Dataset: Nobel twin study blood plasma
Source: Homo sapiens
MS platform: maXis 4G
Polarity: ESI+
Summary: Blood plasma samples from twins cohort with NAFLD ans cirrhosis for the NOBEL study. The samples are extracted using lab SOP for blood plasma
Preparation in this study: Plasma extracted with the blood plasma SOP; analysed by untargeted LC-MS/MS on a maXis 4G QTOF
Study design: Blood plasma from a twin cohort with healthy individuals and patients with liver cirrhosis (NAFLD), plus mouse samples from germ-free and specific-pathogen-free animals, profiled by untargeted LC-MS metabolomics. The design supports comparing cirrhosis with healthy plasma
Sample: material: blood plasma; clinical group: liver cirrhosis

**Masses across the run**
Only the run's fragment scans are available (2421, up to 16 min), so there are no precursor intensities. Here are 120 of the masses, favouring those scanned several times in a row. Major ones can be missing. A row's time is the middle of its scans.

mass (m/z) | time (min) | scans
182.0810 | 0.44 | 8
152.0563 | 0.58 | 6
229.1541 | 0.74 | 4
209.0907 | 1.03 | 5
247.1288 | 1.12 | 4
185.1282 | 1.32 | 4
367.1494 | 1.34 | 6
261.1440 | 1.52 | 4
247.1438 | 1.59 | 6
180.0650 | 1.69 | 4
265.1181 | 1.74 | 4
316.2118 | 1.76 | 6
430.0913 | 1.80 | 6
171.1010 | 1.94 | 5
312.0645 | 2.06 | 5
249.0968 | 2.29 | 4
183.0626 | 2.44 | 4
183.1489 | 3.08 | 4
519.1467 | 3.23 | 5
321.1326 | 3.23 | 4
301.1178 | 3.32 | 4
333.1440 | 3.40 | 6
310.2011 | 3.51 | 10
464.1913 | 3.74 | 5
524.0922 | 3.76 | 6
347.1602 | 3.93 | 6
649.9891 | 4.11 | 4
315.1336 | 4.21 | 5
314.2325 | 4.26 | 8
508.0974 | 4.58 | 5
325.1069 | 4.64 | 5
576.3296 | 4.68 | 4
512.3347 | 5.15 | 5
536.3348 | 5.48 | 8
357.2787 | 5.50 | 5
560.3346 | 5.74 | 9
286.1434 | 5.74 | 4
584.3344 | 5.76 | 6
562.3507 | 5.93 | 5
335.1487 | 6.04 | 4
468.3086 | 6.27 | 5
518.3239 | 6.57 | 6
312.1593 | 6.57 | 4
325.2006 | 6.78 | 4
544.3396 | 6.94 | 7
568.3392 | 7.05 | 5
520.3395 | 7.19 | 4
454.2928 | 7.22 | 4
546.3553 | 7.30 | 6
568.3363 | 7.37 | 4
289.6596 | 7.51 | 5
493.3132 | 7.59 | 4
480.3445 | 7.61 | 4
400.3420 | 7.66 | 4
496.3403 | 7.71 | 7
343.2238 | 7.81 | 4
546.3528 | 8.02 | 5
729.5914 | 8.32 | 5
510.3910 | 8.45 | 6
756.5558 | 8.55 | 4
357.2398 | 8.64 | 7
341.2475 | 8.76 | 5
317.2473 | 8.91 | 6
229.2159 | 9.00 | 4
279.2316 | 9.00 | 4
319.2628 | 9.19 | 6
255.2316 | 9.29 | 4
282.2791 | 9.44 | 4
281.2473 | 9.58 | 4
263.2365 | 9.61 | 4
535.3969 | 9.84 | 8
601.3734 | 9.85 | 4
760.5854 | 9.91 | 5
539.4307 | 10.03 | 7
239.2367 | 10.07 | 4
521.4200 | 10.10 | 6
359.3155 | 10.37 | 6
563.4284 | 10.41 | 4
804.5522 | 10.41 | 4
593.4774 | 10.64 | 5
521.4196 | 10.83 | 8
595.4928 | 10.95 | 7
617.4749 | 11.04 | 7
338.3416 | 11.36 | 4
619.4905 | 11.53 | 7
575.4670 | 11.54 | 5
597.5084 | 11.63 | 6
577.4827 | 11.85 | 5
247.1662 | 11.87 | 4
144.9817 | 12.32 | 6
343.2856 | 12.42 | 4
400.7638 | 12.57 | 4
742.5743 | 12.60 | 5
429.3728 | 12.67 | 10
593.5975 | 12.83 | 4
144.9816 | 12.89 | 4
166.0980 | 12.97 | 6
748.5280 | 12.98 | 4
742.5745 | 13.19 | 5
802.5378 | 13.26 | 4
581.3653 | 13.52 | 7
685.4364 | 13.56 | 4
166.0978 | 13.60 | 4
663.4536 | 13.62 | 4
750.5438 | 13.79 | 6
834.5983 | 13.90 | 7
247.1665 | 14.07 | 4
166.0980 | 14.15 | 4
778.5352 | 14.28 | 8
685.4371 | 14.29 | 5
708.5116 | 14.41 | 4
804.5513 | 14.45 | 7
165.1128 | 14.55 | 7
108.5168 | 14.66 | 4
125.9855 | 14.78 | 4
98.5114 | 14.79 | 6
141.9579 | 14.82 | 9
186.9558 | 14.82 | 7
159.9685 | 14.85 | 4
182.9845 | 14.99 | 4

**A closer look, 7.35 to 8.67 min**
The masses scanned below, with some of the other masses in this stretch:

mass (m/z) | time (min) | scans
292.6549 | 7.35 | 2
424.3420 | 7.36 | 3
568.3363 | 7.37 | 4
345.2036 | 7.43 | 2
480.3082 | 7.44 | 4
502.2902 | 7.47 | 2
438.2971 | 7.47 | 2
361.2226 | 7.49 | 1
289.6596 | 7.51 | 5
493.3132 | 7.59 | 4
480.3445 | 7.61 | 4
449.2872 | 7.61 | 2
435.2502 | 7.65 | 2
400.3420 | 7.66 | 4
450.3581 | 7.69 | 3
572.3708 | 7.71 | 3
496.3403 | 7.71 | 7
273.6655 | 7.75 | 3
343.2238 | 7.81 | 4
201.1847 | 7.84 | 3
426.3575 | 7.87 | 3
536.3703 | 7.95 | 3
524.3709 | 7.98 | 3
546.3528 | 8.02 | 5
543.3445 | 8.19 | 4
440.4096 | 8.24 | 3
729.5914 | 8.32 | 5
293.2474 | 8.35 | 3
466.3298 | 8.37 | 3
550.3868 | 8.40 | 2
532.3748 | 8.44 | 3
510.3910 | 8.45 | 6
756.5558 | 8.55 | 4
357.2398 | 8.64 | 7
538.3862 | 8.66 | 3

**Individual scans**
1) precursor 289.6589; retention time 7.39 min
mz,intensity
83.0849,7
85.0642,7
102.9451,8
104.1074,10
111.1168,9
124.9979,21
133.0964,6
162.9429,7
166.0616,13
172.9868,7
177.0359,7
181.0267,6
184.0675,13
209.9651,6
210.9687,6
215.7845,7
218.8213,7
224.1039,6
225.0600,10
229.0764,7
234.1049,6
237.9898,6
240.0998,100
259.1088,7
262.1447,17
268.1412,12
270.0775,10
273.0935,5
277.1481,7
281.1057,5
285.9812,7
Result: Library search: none. Formula: undetermined. Small ions: 85.0642 C5H9O+, 83.0849 C6H11+.

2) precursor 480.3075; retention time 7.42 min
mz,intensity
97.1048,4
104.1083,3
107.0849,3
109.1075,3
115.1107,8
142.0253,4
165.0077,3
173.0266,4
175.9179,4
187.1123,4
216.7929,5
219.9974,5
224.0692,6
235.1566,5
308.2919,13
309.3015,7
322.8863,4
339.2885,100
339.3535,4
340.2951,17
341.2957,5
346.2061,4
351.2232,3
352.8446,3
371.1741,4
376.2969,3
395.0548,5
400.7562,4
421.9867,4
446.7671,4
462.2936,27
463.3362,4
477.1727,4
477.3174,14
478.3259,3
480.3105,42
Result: Level 3: LPE 18:1 | C23H46NO7P | [M+H]+. The chain is known only by its carbons and double bonds.
Peak assignments: 115.1107 C7H15O+; 339.2885 C21H39O3+; 480.3105 precursor

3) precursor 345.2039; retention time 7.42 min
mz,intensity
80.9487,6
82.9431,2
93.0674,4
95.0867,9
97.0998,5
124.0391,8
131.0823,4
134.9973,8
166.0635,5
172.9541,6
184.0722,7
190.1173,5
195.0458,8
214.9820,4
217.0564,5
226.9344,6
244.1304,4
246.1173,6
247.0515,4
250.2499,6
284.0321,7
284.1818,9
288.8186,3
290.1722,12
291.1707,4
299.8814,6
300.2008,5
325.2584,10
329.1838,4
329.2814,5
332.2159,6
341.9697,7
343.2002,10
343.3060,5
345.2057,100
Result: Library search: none. Formula: undetermined. Mass differences fit 3 H2O to 291.1707. Small ions: 124.0391 C6H6NO2+.

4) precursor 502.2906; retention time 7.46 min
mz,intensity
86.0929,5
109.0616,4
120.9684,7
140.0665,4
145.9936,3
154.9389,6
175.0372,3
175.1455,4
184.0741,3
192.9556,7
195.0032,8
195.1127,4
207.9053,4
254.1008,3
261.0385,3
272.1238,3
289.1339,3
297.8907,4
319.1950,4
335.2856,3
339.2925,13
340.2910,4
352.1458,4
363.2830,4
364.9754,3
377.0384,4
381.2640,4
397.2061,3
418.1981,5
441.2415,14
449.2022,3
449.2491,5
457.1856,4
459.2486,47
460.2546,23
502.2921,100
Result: Elutes with scan 2, and together they fit one molecule, C23H46NO7P, as [M+H]+ there and [M+Na]+ here. Without that clue: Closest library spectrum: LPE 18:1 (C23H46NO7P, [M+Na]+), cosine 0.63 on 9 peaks; too weak to name it. Formula: undetermined.

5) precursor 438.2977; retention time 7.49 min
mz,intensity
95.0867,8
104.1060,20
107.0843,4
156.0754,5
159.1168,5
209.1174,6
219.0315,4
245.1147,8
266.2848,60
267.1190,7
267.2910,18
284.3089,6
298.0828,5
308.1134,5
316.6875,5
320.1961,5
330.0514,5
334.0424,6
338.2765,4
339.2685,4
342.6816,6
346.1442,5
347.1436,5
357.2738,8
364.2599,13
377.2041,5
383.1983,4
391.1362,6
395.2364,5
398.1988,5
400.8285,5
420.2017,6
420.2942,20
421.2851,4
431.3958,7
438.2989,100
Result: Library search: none. Formula: undetermined. Small ions: 156.0754 C6H10N3O2+, 104.1060 C5H14NO+. Often a marker: 104.1060 (choline); isomers are possible.

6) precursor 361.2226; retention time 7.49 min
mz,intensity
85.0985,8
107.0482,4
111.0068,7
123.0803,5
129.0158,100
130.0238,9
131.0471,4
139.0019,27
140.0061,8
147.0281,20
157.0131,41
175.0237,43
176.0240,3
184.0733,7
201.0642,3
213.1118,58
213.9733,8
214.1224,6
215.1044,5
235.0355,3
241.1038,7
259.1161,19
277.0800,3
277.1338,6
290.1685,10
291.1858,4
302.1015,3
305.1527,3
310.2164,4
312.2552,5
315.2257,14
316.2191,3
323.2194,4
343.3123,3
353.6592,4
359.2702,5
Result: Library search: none. Candidate ion formulas, none certain: C19H29N4O3+ 0.08. Small ions: 157.0131 C6H5O5+, 147.0281 C5H7O5+, 111.0068 C5H3O3+.

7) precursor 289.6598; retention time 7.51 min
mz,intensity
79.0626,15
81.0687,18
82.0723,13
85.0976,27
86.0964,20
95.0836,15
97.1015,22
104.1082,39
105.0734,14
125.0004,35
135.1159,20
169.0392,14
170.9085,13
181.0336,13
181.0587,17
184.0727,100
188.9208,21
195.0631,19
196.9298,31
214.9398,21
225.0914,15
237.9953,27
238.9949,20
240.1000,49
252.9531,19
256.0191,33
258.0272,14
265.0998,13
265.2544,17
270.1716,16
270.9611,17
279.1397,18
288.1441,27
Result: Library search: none. Formula: undetermined. Small ions: 86.0964 C5H12N+.

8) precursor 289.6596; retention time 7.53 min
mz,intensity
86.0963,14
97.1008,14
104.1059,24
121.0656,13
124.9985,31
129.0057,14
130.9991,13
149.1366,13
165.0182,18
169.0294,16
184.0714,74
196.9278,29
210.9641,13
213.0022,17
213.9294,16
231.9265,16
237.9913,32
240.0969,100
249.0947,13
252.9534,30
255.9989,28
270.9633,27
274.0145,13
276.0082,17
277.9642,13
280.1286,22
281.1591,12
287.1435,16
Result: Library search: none. Formula: undetermined. Small ions: 86.0963 C5H12N+.

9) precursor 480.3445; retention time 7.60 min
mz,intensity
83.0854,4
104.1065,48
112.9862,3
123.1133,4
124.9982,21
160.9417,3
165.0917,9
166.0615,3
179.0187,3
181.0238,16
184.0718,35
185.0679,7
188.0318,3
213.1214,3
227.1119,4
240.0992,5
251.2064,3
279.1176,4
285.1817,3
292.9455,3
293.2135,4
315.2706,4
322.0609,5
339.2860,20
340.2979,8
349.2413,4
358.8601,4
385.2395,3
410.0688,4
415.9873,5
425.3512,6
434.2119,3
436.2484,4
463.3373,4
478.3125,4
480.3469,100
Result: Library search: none. Formula: undetermined. Small ions: 104.1065 C5H14NO+, 83.0854 C6H11+. Often a marker: 104.1065 (choline); isomers are possible.

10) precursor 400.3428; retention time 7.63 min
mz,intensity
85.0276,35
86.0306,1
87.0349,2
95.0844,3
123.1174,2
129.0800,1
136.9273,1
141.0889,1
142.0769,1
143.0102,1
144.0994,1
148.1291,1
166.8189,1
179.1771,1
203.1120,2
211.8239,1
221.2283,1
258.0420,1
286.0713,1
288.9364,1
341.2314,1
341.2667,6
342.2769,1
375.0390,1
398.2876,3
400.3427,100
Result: Composition C23H46NO4+; not identified further. Confidence 0.98. Class: Fatty Acyls. A better scan would help confirm this.
Peak assignments: 85.0276 C4H5O2+; 95.0844 C7H11+; 341.2667 C20H37O4+ (loss of C3H9N); 400.3427 precursor

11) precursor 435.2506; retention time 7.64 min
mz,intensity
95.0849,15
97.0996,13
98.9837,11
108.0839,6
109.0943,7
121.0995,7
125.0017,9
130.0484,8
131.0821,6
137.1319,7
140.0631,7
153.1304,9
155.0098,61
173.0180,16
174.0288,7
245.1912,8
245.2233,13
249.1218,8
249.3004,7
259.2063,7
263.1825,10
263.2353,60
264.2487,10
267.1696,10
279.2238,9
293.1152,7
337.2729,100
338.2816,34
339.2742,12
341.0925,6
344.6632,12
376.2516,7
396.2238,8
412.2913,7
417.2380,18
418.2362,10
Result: Likely the lipid LPA 18:2 (C21H39O7P, [M+H]+). Confidence 0.75.
Peak assignments: 95.0849 C7H11+; 98.9837 H4O4P+; 137.1319 C10H17+; 155.0098 C3H8O5P+; 263.2353 C18H31O+; 337.2729 C21H37O3+ (loss of H3PO4); 417.2380 C21H38O6P+ (loss of H2O)

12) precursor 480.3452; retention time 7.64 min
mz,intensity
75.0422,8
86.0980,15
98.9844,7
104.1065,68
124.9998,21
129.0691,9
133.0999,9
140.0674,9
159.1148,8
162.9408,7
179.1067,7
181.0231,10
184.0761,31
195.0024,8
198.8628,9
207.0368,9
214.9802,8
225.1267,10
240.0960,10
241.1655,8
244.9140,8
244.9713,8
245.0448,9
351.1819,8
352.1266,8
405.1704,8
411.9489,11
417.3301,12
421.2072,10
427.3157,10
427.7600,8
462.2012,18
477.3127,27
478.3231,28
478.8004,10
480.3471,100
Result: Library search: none. Formula: undetermined. Small ions: 129.0691 C10H9+, 104.1065 C5H14NO+. Often a marker: 104.1065 (choline); isomers are possible.

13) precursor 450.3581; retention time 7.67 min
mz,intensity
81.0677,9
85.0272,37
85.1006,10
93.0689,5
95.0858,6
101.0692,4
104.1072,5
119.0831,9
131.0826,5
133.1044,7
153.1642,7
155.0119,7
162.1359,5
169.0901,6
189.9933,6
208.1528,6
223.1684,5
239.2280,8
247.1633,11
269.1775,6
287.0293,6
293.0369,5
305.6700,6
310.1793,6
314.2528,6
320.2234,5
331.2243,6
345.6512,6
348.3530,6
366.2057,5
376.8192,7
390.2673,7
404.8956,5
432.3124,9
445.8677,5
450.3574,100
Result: Ion formula probably C27H48NO4+.

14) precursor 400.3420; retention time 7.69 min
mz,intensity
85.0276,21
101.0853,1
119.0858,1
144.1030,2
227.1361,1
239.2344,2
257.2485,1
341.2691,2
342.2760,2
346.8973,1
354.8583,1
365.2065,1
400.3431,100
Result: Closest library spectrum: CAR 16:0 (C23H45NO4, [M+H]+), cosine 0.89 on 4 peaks; too weak to name it. Candidate ion formulas, none certain: C23H46NO4+ 0.57. Small ions: 85.0276 C4H5O2+.

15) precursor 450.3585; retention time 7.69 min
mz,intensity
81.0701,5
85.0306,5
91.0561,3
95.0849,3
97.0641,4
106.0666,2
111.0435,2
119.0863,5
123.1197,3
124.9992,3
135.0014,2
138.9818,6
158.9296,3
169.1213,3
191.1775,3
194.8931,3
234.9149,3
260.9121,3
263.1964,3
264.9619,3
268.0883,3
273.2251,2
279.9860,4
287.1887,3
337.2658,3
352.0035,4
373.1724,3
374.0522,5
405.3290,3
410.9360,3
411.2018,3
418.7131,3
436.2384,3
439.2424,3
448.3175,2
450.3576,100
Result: Composition C27H48NO4+; not identified further. A better scan would help confirm this.

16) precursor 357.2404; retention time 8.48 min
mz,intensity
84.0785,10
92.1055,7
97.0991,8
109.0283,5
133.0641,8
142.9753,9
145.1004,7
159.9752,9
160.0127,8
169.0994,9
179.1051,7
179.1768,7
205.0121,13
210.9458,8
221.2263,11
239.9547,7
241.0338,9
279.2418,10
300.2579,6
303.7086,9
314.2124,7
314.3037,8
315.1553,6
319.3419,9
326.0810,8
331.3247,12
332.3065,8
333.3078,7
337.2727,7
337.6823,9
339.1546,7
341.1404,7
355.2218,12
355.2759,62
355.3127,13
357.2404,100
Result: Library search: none. Formula: undetermined. Small ions: 145.1004 C11H13+, 109.0283 C6H5O2+.

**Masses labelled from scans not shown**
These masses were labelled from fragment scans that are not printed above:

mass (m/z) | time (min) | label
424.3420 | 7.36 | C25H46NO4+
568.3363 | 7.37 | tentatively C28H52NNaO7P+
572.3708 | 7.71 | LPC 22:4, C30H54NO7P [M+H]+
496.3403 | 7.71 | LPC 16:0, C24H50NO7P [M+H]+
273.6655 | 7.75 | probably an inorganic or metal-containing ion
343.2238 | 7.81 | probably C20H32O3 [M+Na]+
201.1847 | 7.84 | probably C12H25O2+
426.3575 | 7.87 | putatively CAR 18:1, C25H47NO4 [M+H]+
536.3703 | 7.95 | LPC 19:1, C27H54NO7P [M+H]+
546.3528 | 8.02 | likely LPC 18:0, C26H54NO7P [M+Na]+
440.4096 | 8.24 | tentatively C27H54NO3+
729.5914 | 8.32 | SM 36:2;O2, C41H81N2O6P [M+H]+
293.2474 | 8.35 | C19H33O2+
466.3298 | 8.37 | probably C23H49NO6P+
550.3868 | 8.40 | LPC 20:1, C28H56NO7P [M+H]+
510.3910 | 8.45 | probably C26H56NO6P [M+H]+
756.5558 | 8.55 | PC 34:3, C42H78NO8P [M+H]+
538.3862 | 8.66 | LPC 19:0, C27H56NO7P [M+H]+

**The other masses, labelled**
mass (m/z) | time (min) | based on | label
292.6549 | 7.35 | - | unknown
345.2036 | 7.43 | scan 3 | unknown
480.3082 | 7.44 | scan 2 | LPE 18:1, C23H46NO7P [M+H]+
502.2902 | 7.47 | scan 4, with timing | probably [M+Na]+ of the molecule that gives 480.3082 (LPE 18:1)
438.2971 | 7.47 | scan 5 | unknown
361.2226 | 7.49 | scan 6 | unknown
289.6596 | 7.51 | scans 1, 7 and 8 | unknown
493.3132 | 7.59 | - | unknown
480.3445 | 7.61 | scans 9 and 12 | unknown
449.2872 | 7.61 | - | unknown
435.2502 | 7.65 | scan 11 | likely LPA 18:2, C21H39O7P [M+H]+
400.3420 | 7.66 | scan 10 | probably C23H46NO4+
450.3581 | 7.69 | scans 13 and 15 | tentatively C27H48NO4+
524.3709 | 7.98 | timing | probably [M+H]+ of the molecule that gives 546.3528 (likely LPC 18:0)
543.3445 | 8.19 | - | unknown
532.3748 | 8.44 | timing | probably [M+Na]+ of the molecule that gives 510.3910 (C26H56NO6P)
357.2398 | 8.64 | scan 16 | unknown

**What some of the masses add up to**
- At 7.44 min, 2 masses probably come from one molecule, LPE 18:1 (C23H46NO7P): 480.3082 [M+H]+ and 502.2902 [M+Na]+.
- At 8.02 min, 2 masses probably come from one molecule, likely LPC 18:0 (C26H54NO7P): 546.3528 [M+Na]+ and 524.3709 [M+H]+.
- At 8.45 min, 2 masses probably come from one molecule, C26H56NO6P: 510.3910 [M+H]+ and 532.3748 [M+Na]+.